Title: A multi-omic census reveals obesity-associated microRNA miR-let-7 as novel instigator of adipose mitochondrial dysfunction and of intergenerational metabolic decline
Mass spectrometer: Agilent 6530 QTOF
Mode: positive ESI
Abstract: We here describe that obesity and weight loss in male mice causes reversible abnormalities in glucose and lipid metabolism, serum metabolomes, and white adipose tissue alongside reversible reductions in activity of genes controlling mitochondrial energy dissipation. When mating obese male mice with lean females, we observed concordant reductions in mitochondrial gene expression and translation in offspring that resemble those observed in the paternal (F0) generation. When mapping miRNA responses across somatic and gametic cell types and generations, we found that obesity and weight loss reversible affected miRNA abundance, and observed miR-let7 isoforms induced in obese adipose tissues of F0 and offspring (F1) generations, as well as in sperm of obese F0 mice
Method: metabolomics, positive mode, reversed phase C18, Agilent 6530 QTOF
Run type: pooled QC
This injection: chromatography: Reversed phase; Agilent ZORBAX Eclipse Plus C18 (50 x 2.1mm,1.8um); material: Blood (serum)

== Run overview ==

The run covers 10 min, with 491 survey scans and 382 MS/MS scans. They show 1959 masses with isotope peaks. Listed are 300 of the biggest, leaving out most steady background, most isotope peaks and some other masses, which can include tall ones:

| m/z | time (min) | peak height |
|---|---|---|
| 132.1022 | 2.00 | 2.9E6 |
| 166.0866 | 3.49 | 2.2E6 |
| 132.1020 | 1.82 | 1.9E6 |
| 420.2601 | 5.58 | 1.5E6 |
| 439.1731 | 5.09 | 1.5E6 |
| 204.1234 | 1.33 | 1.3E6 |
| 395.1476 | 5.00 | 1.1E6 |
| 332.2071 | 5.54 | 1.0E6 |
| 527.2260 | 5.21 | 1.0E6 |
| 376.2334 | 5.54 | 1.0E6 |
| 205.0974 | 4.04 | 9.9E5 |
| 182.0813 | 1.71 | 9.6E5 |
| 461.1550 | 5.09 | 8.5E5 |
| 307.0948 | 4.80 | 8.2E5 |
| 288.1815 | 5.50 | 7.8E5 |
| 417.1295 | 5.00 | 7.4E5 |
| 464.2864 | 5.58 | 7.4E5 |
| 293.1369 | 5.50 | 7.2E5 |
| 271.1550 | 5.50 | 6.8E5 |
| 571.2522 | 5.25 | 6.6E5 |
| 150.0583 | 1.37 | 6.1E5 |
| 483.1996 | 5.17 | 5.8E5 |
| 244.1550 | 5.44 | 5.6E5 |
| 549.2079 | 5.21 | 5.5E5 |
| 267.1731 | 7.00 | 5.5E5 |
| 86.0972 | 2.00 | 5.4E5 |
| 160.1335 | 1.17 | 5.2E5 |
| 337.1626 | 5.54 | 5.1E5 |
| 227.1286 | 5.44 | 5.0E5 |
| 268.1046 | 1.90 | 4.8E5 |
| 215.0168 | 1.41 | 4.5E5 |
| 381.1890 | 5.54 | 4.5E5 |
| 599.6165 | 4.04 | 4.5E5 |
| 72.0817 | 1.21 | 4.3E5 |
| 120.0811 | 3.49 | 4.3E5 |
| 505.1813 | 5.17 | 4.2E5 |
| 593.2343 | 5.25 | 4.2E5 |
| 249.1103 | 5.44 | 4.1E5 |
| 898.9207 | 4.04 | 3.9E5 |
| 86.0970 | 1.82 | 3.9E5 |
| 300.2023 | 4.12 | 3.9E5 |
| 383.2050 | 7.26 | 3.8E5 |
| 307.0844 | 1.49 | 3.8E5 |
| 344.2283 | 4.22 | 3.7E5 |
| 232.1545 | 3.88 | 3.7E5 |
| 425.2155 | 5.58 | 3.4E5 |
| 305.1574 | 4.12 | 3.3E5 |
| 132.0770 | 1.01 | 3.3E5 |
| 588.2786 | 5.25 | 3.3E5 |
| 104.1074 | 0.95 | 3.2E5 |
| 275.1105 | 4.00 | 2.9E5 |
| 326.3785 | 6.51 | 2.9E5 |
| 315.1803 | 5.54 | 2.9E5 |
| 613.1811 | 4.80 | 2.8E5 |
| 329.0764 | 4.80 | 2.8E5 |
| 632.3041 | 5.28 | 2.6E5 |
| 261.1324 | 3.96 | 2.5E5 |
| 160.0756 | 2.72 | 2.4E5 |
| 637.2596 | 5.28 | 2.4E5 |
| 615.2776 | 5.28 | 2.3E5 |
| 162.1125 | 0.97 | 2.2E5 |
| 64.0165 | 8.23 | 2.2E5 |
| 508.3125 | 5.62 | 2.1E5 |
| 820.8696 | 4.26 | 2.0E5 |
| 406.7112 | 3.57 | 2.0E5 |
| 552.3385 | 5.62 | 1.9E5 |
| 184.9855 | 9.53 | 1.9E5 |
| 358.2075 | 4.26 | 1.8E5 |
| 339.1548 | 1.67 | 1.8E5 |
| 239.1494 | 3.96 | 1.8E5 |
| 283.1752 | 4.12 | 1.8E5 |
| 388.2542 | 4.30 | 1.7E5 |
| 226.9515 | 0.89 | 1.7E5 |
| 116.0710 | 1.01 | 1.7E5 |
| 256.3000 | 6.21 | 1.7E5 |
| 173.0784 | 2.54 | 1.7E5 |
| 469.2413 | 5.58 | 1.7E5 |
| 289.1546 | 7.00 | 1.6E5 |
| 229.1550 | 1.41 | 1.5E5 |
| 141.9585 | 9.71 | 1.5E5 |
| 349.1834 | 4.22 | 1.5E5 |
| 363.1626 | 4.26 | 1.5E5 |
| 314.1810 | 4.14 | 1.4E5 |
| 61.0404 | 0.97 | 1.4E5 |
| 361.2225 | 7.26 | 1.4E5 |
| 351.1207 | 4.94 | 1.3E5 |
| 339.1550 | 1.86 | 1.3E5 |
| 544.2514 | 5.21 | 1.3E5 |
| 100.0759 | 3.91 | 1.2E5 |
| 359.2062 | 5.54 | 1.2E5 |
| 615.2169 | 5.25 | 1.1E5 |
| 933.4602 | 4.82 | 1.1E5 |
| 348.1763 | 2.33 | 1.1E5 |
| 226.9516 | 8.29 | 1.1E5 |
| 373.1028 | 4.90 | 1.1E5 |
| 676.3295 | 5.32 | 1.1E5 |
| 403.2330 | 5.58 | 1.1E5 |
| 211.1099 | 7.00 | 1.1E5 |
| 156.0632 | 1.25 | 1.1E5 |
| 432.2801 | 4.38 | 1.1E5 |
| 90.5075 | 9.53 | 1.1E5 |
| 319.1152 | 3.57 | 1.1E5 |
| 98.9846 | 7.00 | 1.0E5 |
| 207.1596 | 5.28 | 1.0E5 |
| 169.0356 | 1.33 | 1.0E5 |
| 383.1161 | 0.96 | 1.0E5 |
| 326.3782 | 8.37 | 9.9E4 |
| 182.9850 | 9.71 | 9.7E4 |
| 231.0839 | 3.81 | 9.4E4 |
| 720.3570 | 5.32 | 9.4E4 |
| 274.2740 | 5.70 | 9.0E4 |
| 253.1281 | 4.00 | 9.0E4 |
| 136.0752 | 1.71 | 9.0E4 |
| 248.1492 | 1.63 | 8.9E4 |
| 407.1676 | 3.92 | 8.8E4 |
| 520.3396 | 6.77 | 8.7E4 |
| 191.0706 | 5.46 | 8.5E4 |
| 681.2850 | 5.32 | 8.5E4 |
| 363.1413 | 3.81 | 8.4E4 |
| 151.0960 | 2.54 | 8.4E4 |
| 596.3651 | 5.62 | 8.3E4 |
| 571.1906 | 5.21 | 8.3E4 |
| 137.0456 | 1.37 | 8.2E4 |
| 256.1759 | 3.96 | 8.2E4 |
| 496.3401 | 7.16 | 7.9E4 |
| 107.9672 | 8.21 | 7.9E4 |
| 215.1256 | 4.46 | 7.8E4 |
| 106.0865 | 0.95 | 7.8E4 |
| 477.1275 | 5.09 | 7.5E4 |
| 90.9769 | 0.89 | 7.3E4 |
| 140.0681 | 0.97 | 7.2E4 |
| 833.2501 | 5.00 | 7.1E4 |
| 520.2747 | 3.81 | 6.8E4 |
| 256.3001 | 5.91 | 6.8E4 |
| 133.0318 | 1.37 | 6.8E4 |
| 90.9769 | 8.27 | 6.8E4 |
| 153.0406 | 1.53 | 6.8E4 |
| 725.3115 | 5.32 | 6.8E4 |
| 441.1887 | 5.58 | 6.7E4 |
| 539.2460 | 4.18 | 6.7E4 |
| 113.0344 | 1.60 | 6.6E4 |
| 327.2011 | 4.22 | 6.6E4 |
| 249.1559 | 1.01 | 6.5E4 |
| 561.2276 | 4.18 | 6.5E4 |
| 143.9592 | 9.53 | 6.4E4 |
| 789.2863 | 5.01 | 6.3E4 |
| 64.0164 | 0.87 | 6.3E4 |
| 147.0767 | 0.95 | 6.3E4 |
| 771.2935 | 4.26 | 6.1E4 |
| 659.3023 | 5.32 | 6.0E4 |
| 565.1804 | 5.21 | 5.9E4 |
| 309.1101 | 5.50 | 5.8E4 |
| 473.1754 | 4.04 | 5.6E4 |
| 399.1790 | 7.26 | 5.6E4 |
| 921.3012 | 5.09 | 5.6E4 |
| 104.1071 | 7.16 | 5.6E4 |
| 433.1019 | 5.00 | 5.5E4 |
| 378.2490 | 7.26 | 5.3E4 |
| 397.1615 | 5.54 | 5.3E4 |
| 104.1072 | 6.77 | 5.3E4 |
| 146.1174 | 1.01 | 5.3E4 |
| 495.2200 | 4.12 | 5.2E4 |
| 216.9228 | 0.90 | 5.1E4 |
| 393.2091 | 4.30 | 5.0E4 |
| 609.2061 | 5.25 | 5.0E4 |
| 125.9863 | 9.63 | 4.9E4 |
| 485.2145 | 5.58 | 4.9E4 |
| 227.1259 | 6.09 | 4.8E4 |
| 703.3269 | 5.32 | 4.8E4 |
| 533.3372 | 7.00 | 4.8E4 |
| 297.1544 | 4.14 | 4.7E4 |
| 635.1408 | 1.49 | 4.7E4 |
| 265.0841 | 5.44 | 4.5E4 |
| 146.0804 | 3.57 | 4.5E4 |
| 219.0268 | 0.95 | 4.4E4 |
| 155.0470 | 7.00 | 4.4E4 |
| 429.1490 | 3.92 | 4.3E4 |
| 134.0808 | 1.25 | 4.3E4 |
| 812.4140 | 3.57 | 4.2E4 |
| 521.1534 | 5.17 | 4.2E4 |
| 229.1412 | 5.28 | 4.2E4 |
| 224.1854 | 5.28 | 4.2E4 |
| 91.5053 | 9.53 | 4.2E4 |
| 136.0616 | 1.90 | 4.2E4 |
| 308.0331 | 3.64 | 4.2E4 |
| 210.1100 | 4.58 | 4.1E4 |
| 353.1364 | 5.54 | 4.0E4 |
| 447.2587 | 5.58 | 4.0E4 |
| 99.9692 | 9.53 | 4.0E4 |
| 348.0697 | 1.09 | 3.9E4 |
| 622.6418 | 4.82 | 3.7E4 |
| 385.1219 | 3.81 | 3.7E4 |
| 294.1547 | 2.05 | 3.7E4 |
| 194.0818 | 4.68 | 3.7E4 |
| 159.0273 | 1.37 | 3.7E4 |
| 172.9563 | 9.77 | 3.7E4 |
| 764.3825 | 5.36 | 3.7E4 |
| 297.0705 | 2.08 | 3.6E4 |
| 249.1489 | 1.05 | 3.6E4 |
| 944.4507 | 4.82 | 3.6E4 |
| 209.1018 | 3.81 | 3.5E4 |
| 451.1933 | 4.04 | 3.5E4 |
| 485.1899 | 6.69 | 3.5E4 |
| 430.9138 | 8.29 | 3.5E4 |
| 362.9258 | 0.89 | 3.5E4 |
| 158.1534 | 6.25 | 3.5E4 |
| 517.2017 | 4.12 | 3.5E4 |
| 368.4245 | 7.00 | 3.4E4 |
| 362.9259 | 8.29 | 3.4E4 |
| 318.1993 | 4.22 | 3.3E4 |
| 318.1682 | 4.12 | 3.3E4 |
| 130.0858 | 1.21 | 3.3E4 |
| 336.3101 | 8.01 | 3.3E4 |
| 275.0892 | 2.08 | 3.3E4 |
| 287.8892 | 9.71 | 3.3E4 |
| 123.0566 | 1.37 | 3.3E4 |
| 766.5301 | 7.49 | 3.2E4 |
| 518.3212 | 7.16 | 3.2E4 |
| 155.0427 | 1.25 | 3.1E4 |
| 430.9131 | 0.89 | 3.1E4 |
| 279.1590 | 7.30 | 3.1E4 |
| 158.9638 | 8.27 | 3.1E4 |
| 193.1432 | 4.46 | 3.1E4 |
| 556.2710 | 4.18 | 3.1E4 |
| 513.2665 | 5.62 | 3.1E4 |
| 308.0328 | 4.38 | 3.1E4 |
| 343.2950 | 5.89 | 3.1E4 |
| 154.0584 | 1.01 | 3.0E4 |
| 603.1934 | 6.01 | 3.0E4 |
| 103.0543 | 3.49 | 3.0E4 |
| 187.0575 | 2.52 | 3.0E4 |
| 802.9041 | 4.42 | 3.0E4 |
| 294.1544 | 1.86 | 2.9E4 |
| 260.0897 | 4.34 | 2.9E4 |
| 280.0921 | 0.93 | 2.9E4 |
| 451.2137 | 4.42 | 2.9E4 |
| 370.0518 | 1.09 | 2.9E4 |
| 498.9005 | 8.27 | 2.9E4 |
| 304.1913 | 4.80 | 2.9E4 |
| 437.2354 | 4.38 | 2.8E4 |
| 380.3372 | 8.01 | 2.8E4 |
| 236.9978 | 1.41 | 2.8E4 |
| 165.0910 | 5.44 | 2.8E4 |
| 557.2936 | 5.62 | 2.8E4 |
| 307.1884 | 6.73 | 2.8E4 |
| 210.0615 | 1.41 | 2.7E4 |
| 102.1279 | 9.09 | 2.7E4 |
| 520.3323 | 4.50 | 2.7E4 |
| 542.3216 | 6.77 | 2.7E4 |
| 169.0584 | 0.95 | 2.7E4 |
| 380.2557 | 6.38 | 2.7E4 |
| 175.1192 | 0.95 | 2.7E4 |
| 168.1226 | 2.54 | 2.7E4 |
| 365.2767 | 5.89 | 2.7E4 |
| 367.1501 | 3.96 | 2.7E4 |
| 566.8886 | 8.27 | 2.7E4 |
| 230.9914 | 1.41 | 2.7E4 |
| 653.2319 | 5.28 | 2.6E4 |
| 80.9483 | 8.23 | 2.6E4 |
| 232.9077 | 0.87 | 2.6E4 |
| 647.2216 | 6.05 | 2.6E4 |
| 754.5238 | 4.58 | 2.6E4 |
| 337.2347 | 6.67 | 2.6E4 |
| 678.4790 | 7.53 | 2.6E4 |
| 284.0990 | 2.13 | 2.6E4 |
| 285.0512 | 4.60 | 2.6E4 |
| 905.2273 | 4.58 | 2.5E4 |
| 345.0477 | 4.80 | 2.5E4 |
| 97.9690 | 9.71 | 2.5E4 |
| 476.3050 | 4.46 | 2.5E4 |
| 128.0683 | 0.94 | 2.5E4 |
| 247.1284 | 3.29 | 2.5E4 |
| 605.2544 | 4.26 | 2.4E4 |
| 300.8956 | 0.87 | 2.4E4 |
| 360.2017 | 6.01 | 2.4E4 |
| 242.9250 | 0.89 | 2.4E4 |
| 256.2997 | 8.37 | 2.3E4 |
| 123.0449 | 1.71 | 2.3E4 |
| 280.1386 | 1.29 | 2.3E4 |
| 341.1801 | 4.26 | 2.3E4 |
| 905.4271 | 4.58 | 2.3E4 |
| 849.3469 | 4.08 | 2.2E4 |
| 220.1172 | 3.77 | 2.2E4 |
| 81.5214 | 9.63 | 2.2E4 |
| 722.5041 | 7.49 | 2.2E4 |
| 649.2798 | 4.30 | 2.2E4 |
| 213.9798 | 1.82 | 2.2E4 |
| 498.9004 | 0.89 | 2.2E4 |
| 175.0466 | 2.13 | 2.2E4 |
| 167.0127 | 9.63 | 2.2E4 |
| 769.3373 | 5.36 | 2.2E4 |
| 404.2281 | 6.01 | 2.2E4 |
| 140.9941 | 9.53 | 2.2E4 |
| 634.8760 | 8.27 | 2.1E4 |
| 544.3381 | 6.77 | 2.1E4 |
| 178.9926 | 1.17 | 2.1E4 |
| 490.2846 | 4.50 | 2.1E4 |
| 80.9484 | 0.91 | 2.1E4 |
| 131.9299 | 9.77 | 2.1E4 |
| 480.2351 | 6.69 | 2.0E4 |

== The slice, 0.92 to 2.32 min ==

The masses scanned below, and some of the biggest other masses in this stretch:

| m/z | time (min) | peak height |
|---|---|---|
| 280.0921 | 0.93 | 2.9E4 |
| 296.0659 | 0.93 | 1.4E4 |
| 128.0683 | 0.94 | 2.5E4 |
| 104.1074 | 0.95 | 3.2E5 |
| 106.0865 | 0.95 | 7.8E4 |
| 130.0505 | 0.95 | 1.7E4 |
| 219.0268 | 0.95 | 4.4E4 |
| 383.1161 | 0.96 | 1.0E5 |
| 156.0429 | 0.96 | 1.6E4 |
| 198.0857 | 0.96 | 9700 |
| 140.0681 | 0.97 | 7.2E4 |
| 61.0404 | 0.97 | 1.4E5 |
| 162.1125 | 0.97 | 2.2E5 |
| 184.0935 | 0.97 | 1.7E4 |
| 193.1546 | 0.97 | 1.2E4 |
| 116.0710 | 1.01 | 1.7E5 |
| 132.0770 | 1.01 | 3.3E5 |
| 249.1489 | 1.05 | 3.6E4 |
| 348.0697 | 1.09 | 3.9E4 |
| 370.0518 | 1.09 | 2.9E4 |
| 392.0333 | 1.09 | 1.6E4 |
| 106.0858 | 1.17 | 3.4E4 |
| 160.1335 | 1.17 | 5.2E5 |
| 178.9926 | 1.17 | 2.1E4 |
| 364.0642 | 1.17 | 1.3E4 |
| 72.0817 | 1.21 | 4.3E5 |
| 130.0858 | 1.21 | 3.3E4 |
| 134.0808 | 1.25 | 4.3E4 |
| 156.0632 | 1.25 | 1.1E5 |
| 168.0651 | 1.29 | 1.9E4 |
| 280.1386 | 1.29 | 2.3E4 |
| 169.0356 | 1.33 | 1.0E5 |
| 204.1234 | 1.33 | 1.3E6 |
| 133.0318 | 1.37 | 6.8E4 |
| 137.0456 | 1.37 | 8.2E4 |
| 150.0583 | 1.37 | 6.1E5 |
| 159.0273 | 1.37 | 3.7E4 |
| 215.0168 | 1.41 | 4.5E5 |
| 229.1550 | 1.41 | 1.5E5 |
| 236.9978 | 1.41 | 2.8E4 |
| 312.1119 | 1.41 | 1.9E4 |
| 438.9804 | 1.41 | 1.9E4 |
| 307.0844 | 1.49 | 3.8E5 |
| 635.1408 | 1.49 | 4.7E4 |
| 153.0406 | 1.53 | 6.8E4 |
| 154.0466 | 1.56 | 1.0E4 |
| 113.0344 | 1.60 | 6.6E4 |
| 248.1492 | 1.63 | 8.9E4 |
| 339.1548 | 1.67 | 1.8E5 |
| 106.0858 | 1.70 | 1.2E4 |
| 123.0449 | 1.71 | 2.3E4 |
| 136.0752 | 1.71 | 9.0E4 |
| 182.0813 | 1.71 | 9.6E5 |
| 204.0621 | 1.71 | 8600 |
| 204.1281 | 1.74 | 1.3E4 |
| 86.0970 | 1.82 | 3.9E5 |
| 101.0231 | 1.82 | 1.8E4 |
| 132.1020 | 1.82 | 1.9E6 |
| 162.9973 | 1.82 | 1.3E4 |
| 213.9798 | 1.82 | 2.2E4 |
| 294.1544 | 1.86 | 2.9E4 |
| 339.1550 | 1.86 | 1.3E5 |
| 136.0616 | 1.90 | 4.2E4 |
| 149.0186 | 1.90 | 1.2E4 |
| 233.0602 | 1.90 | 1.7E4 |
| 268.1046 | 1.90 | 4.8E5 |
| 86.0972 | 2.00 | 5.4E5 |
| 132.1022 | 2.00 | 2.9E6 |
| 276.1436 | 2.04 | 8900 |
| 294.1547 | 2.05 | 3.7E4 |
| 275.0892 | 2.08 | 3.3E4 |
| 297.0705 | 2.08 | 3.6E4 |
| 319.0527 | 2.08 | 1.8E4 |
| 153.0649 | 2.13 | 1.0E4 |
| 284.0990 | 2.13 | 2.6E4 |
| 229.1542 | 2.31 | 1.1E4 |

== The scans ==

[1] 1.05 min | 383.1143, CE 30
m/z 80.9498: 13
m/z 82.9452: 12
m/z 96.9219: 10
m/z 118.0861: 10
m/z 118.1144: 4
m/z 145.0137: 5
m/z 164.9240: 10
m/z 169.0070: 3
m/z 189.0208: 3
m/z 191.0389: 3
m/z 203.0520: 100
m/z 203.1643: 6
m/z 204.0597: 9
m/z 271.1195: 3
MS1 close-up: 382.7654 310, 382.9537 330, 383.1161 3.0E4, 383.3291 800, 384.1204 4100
Tentative composition C12H24NaO12+. Class: Fatty Acyls.
Peaks: 203.0520 = C6H12NaO6+; 145.0137 = C5H5O5+

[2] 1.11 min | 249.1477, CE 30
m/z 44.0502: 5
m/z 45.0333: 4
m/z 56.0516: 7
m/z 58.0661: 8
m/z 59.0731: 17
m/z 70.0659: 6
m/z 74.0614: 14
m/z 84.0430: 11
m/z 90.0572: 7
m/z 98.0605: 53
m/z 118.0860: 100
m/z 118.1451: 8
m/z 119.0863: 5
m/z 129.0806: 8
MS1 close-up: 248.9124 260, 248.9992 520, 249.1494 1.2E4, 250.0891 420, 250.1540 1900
Small ions: 98.0605 C5H8NO+, 70.0659 C4H8N+, 58.0661 C3H8N+.

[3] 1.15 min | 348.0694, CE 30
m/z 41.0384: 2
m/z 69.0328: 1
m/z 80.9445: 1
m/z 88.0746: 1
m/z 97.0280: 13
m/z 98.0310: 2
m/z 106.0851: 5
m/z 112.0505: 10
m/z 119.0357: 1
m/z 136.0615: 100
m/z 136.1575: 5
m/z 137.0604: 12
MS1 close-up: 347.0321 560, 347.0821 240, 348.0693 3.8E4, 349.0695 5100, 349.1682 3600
Likely adenosine 5'-monophosphate, Nc1ncnc2c1ncn2C1OC(COP(=O)(O)O)C(O)C1O (C10H14N5O7P, [M+H]+). Class: Purine nucleotides.
Ranked candidates for C10H14N5O7P [M+H]+: adenosine 5'-monophosphate, Nc1ncnc2c1ncn2C1OC(COP(=O)(O)O)C(O)C1O (75%); 2'-Adenylic acid, Nc1ncnc2c1ncn2C1OC(CO)C(O)C1OP(=O)(O)O (4%); 3'-AMP, Nc1ncnc2c1ncn2C1OC(CO)C(OP(=O)(O)O)C1O (3%); something else (18%)
Peaks: 112.0505 = C4H6N3O+; 97.0280 = C5H5O2+

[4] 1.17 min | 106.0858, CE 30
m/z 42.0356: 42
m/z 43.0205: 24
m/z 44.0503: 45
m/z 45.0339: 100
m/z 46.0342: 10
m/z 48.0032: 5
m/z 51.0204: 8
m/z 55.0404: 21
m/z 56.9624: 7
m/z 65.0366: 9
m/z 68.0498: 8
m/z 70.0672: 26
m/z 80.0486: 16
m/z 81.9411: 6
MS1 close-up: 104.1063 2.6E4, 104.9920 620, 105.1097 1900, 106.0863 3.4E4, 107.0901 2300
Small ions: 45.0339 C2H5O+, 44.0503 C2H6N+.

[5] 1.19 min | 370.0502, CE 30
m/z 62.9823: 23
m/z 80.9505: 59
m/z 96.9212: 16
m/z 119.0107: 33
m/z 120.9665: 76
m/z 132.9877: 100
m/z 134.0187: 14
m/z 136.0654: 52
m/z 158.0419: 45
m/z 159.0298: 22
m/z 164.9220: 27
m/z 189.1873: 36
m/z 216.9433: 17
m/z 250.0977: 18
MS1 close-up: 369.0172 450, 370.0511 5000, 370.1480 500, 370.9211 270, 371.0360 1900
Elutes with scan 3, and the two masses fit one molecule, C10H14N5O7P, as [M+H]+ there and [M+Na]+ here. That would make the ion C10H14N5NaO7P+.

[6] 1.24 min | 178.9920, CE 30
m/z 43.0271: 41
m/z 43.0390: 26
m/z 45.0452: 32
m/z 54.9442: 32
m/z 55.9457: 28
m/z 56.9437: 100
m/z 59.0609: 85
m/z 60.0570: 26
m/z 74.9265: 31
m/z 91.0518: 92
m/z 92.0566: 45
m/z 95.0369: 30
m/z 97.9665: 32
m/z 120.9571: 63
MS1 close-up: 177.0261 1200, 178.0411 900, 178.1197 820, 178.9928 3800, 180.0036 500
Not annotated.

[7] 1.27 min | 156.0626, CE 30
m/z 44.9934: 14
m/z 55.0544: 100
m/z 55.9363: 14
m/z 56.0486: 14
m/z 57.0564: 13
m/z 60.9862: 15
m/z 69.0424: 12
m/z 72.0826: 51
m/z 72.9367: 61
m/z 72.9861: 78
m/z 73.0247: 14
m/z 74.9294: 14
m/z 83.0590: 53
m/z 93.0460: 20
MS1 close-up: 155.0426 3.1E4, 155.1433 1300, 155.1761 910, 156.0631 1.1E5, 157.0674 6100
Ion formula C5H11NNaO3+; adduct and structure open. This ion alone may not settle the call. Much of the strong signal is not assigned to this ion.

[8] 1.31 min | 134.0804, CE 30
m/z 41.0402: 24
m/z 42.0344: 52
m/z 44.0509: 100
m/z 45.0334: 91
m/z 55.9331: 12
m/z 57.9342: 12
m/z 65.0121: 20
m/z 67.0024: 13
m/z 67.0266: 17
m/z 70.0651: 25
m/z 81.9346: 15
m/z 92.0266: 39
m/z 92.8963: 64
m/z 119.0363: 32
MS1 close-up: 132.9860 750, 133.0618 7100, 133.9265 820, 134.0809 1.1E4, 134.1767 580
Ion formula C5H12NO3+; adduct and structure open.

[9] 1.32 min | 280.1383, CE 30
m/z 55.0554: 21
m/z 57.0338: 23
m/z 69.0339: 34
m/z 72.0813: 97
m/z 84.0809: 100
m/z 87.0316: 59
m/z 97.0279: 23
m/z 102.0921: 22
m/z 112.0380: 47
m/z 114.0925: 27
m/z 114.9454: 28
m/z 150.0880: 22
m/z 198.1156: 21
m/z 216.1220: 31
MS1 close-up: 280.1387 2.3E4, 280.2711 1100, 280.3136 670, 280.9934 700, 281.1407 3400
Ion C11H22NO7+, likely [M+H]+ of C11H21NO7; structure open.
Ranked candidates for C11H21NO7 [M+H]+: CC(C)C(NCC(=O)C(O)C(O)C(O)CO)C(=O)O (10%); N-(1-deoxy-fructopyranos-1-yl)-valine betaine, CC(C)C(NCC1(O)OCC(O)C(O)C1O)C(=O)O (9%); N-(1-Deoxy-1-fructosyl)valine, CC(C)C(NCC1(O)OC(CO)C(O)C1O)C(=O)O (7%); something else (74%)
Peaks: 114.0925 = C6H12NO+; 102.0921 = C5H12NO+; 97.0279 = C5H5O2+; 84.0809 = C5H10N+; 72.0813 = C4H10N+; 69.0339 = C4H5O+; 57.0338 = C3H5O+

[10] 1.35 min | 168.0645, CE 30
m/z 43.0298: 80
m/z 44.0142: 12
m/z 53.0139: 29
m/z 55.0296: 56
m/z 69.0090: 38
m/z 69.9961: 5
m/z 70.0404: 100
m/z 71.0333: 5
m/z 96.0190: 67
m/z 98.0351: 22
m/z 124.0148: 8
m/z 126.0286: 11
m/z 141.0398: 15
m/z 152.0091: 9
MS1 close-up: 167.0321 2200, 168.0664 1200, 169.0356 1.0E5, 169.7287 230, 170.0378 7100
Small ions: 96.0190 C3H2N3O+.

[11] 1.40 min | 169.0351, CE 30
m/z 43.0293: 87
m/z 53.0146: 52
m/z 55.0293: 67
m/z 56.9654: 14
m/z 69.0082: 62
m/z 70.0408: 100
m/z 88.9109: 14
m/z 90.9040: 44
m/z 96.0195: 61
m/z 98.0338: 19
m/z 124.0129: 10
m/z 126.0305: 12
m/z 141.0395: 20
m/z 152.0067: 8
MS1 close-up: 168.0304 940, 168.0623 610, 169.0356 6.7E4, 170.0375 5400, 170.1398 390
[M+H]+ of C5H4N4O3; a weak lead is Uric acid, O=c1[nH]c(=O)c2[nH]c(O)nc2[nH]1 or something close to it. Class: Imidazopyrimidines.
Ranked candidates for C5H4N4O3 [M+H]+: Uric acid, O=c1[nH]c(=O)c2[nH]c(O)nc2[nH]1 (41%); 2,4-dihydro-1H-pyrazolo[4,3-d]pyrimidine-3,5,7-trione, O=c1[nH]c(=O)c2[nH][nH]c(=O)c2[nH]1 (7%); 7-oxido-3,7-dihydropurin-7-ium-2,6-dione, O=c1[nH]c2c(c(=O)[nH]1)[NH+]([O-])C=N2 (4%); something else (48%)
Peaks: 126.0305 = C4H4N3O2+ loss of HNCO; 96.0195 = C3H2N3O+ loss of C2H3NO2; 69.0082 = C2HN2O+; 55.0293 = C2H3N2+

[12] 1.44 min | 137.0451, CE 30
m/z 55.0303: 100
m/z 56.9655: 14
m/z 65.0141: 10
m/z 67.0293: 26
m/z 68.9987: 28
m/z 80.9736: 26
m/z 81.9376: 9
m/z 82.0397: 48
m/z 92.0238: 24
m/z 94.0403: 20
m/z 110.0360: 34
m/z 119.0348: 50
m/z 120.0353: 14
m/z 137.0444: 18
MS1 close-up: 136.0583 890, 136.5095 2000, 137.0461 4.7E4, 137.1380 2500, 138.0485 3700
Ion formula C5H5N4O+; adduct and structure open. Class: Imidazopyrimidines. This scan alone may not settle the call.
Peaks: 137.0444 = precursor; 119.0348 = C5H3N4+ loss of H2O; 110.0360 = C4H4N3O+ loss of HCN; 94.0403 = C4H4N3+ loss of HNCO; 92.0238 = C4H2N3+ loss of CH3NO; 82.0397 = C3H4N3+ loss of C2HNO; 67.0293 = C3H3N2+ loss of C2H2N2O; 65.0141 = C3HN2+ loss of C2H4N2O

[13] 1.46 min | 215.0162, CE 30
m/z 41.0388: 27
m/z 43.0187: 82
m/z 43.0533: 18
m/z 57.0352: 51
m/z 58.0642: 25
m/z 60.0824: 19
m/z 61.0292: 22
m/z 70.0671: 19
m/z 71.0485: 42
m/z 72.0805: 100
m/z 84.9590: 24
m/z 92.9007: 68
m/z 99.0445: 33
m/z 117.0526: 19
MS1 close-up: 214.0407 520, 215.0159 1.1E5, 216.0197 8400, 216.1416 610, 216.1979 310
Small ions: 61.0292 C2H5O2+, 43.0187 C2H3O+.

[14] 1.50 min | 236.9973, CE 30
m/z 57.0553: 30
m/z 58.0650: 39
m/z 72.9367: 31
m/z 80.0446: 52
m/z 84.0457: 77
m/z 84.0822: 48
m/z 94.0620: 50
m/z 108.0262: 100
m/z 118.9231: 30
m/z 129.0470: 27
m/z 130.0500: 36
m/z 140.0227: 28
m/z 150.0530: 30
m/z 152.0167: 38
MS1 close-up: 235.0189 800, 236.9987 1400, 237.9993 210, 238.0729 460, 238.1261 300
Not annotated.

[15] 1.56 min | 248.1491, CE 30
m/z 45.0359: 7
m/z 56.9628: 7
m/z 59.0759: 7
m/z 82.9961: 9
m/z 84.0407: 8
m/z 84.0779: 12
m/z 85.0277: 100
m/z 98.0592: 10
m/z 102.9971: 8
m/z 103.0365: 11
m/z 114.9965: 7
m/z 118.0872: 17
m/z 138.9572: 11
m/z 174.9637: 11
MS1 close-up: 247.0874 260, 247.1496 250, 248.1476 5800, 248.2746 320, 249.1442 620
Tentatively the lipid CAR 4:0;O (C11H21NO5, [M+H]+).
Peaks: 118.0872 = C5H12NO2+; 98.0592 = C5H8NO+; 85.0277 = C4H5O2+

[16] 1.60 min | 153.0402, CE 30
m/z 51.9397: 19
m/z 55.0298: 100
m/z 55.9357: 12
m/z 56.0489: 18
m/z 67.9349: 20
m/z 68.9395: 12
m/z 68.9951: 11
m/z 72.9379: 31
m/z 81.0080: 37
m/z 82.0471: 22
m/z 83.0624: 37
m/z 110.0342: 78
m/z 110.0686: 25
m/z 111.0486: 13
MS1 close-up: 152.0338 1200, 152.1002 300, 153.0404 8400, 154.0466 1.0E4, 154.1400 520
Ion C5H5N4O2+, likely [M+H]+ of C5H4N4O2; structure open. Much of the strong signal is not assigned to this ion.

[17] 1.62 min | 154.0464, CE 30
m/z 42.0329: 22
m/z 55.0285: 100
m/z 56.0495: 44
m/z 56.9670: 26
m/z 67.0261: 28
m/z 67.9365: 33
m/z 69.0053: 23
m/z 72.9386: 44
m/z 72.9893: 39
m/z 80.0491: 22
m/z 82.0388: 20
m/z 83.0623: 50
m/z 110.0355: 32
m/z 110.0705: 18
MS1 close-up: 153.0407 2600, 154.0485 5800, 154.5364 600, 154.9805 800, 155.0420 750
Small ions: 56.0495 C3H6N+.

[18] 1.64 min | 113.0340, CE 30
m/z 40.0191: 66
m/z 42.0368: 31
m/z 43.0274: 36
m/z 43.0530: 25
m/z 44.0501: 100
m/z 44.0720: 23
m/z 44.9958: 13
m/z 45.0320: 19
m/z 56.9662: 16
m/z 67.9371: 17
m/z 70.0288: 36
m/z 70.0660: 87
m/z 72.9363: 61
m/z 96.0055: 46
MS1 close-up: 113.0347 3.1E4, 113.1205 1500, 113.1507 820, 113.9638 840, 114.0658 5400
Ion formula C4H5N2O2+; adduct and structure open. This scan alone may not settle the call. Much of the strong signal is not assigned to this ion.

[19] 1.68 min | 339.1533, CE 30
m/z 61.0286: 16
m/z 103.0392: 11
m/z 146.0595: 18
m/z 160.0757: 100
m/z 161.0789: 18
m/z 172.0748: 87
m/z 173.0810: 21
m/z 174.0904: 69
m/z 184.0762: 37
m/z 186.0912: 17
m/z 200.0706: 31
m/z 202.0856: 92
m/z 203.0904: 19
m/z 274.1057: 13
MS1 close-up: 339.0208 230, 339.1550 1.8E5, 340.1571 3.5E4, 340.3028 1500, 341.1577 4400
Small ions: 103.0392 C4H7O3+, 61.0286 C2H5O2+.

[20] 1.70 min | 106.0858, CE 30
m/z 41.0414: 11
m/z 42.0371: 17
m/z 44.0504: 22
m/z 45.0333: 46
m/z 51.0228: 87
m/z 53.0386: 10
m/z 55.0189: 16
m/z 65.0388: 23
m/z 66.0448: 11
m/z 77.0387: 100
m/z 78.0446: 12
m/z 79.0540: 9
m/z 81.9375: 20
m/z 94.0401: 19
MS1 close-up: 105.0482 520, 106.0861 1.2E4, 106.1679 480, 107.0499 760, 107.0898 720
Tentative composition C4H12NO2+. Much of the strong signal is not assigned to this ion.

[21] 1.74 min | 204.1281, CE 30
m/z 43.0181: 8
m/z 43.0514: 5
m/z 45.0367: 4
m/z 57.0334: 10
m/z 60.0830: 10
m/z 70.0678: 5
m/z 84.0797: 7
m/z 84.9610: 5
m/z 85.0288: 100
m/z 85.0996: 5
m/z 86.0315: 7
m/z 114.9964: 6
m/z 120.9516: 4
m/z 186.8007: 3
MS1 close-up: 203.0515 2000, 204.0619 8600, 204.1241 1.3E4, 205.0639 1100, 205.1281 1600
No annotation.

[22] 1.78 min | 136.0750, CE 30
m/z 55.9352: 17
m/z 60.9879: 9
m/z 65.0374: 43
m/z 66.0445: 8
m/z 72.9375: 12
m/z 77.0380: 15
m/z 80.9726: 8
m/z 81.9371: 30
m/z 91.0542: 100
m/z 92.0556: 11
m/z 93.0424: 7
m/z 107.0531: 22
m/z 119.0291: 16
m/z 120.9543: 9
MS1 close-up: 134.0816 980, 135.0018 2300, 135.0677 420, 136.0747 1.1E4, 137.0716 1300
Ion formula C8H10NO+; adduct and structure open.

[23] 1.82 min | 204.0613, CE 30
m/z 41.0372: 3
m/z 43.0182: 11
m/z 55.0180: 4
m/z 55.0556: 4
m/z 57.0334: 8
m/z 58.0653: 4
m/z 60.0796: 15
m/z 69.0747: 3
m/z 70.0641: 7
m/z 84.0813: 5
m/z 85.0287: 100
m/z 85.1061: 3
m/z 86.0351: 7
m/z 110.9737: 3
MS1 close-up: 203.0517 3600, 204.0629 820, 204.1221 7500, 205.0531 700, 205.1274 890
Small ions: 57.0334 C3H5O+, 43.0182 C2H3O+. The spectrum may be mixed.

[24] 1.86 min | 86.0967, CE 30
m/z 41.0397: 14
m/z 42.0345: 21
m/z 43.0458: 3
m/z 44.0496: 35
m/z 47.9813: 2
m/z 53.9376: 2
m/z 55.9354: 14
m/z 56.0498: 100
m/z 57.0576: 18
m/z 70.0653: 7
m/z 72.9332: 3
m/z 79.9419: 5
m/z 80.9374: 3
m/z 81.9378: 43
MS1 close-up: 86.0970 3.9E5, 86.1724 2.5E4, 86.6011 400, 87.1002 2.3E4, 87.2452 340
Tentative composition C5H12N+. This spectrum alone may not be enough to confirm it.
Peaks: 70.0653 = C4H8N+ loss of CH4; 56.0498 = C3H6N+ loss of C2H6; 44.0496 = C2H6N+ loss of C3H6; 42.0345 = C2H4N+ loss of C3H8

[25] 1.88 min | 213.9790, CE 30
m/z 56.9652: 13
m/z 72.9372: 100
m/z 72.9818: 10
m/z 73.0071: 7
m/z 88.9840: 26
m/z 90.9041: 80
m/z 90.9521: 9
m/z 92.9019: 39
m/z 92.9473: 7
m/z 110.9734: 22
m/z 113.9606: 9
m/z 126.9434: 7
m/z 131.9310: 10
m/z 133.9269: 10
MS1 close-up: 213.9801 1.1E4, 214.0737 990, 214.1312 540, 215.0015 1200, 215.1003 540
Likely inorganic or metal-containing ion. This scan alone may not settle the call.

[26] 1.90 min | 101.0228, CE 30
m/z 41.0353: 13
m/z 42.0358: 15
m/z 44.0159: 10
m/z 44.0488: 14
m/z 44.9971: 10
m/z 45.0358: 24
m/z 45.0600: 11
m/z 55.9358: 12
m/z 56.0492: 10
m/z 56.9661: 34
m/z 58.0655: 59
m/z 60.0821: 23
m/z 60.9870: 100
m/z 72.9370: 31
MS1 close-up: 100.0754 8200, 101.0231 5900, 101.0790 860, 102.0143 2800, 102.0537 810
Not annotated.

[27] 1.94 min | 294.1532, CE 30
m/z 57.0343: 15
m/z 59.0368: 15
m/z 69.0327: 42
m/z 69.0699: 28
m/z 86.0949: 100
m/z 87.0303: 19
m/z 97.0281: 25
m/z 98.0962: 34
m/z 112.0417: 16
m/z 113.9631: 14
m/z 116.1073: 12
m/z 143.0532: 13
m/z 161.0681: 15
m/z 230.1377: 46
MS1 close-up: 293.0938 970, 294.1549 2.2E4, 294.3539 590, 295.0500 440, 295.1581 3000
Ion formula C12H24NO7+; adduct and structure open. This scan alone may not settle the call.

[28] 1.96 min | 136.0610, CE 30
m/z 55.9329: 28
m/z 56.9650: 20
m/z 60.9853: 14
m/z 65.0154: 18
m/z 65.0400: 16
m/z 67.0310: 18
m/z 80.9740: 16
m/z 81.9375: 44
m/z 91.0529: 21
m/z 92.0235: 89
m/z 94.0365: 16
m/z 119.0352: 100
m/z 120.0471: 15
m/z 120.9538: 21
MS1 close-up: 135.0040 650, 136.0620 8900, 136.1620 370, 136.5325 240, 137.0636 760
Ion formula C5H6N5+; adduct and structure open. Much of the strong signal is not assigned to this ion.

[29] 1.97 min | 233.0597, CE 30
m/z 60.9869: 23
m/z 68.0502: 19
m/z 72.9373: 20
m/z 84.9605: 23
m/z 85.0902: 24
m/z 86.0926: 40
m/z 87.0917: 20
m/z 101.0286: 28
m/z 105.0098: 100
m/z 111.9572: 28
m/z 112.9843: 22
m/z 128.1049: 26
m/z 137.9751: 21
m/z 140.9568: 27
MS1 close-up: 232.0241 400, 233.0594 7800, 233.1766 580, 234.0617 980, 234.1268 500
Small ions: 87.0917 C4H11N2+, 68.0502 C4H6N+.

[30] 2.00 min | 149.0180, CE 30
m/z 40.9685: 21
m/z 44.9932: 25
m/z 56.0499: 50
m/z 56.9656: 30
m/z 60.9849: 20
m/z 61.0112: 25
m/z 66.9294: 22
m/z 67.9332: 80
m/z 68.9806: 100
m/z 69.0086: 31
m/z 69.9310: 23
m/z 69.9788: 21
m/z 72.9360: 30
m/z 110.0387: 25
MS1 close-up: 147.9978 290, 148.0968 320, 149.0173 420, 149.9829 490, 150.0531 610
Small ions: 69.0086 C2HN2O+.

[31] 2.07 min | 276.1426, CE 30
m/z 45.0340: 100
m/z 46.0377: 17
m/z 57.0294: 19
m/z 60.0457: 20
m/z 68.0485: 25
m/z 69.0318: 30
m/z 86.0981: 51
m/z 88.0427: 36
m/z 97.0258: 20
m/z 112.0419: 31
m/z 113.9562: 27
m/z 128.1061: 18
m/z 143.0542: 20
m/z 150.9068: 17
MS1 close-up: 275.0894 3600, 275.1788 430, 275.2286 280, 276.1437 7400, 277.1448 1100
Ion formula C12H22NO6+; adduct and structure open. This ion alone may not settle the call. Much of the strong signal is not assigned to this ion.

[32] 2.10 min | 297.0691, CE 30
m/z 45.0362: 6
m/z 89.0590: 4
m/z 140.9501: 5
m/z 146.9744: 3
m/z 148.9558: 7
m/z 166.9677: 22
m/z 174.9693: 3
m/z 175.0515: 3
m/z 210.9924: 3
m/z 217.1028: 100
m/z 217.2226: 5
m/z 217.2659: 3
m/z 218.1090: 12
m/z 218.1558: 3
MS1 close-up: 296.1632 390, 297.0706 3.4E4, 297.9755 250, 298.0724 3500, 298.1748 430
Tentative composition C8H19NaO8P+. This ion alone may not settle the call.

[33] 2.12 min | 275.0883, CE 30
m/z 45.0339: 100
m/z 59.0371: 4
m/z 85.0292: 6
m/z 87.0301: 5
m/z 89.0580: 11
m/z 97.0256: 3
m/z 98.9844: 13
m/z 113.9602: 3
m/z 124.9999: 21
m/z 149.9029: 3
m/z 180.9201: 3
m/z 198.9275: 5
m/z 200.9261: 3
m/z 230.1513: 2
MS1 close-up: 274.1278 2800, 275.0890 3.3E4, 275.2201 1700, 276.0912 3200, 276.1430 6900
Comes out with scan 32, and together they fit one molecule, C8H19O8P, as [M+Na]+ there and [M+H]+ here. Going by this scan only: Small ions: 85.0292 C4H5O2+, 45.0339 C2H5O+.

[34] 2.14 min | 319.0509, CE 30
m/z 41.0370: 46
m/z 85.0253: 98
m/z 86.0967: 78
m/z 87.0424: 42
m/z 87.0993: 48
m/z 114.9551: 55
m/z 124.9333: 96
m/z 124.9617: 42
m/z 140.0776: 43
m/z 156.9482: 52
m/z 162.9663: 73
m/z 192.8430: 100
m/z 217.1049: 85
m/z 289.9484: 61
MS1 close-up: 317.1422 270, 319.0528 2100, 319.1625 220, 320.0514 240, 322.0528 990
Comes out with scan 32, and together they fit one molecule, C8H19O8P, as [M+Na]+ there and [M+2Na-H]+ here. Without that clue: Small ions: 86.0967 C5H12N+. Commonly read as 86.0967 (leucine or isoleucine immonium), though other structures fit.

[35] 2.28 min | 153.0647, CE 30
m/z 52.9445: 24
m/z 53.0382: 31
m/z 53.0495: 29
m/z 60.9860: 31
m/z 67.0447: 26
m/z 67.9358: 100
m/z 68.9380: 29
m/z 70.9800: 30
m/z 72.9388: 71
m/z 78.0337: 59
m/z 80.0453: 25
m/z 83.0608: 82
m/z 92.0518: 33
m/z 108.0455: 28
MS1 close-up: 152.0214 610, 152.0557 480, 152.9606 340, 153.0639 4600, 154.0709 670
Precursor loses C2H5NO2 to 78.0337. Small ions: 83.0608 C4H7N2+, 78.0337 C5H4N+, 53.0382 C4H5+.

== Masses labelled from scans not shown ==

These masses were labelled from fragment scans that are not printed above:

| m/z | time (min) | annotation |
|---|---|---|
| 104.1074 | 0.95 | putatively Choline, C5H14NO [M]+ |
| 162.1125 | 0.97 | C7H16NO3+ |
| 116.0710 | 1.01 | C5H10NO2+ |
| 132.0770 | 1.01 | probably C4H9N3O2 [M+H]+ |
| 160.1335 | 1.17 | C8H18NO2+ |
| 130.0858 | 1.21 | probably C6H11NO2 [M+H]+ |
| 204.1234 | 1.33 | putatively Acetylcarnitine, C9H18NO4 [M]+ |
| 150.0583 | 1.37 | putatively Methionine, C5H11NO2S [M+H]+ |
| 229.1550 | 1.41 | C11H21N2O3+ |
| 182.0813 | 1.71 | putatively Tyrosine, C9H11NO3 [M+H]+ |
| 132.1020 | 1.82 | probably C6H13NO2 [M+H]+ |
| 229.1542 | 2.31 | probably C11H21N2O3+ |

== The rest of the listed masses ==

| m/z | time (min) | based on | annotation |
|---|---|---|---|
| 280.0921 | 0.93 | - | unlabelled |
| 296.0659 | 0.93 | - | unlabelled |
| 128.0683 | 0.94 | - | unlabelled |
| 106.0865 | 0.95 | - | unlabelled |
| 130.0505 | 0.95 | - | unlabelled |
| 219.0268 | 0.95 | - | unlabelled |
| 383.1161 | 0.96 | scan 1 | tentatively C12H24NaO12+ |
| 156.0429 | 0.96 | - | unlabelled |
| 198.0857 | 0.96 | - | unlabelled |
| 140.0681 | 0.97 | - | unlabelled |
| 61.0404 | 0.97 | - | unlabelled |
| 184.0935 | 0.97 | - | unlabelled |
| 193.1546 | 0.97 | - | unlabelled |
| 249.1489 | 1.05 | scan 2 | unlabelled |
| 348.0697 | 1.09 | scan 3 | likely adenosine 5'-monophosphate, C10H14N5O7P [M+H]+ |
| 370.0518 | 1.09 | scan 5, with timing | probably [M+Na]+ of the molecule that gives 348.0697 (likely adenosine 5'-monophosphate) |
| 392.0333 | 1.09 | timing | probably [M+2Na-H]+ of the molecule that gives 348.0697 (likely adenosine 5'-monophosphate) |
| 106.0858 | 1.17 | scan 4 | unlabelled |
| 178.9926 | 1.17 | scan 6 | unlabelled |
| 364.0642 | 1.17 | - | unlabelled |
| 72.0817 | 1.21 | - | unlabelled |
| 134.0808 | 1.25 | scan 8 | probably C5H12NO3+ |
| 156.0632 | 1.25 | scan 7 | probably C5H11NNaO3+ (the spectrum may be mixed) |
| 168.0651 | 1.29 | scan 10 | unlabelled |
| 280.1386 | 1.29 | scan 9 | probably C11H21NO7 [M+H]+ |
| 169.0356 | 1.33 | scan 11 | tentatively Uric acid or an isomer, C5H4N4O3 [M+H]+ |
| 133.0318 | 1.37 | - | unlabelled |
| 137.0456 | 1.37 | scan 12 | probably C5H5N4O+ |
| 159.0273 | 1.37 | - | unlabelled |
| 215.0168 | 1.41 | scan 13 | unlabelled |
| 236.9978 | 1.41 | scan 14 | unlabelled |
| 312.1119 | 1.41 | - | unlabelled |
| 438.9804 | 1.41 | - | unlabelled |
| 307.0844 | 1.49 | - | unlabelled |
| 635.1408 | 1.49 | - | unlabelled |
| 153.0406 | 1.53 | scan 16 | probably C5H4N4O2 [M+H]+ (the spectrum may be mixed) |
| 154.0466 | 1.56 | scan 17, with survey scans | probably an isotope peak of 153.0406 |
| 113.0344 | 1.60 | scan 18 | probably C4H5N2O2+ (the spectrum may be mixed) |
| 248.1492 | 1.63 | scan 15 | tentatively CAR 4:0;O, C11H21NO5 [M+H]+ |
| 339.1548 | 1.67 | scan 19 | unlabelled |
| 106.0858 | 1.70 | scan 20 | tentatively C4H12NO2+ (the spectrum may be mixed) |
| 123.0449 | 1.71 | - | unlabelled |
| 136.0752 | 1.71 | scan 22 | probably C8H10NO+ |
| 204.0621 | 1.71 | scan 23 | unlabelled |
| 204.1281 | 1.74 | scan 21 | unlabelled |
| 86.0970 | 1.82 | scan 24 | tentatively C5H12N+ |
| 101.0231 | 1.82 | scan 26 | unlabelled |
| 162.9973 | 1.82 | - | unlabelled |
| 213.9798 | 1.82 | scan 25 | probably an inorganic or metal-containing ion |
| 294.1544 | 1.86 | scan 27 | probably C12H24NO7+ |
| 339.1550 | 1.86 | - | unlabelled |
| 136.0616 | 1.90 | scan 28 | probably C5H6N5+ (the spectrum may be mixed) |
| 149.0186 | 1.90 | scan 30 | unlabelled |
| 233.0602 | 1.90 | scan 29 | unlabelled |
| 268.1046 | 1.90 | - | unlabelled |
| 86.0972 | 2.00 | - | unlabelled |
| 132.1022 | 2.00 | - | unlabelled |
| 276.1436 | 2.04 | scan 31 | probably C12H22NO6+ (the spectrum may be mixed) |
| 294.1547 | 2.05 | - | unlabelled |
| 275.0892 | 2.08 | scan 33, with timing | probably [M+H]+ of the molecule that gives 297.0705 (tentatively C8H19O8P) |
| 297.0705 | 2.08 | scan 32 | tentatively C8H19NaO8P+, which with 275.0892 and 319.0527 fits [M+Na]+ of C8H19O8P |
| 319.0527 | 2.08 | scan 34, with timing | probably [M+2Na-H]+ of the molecule that gives 297.0705 (tentatively C8H19O8P) |
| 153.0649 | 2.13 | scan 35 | unlabelled |
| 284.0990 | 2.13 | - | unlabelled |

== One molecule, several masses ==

- At 1.09 min, 3 masses probably come from one molecule, likely adenosine 5'-monophosphate (C10H14N5O7P): 348.0697 [M+H]+, 370.0518 [M+Na]+ and 392.0333 [M+2Na-H]+.
- At 2.08 min, 3 masses probably come from one molecule, C8H19O8P: 297.0705 [M+Na]+, 275.0892 [M+H]+ and 319.0527 [M+2Na-H]+.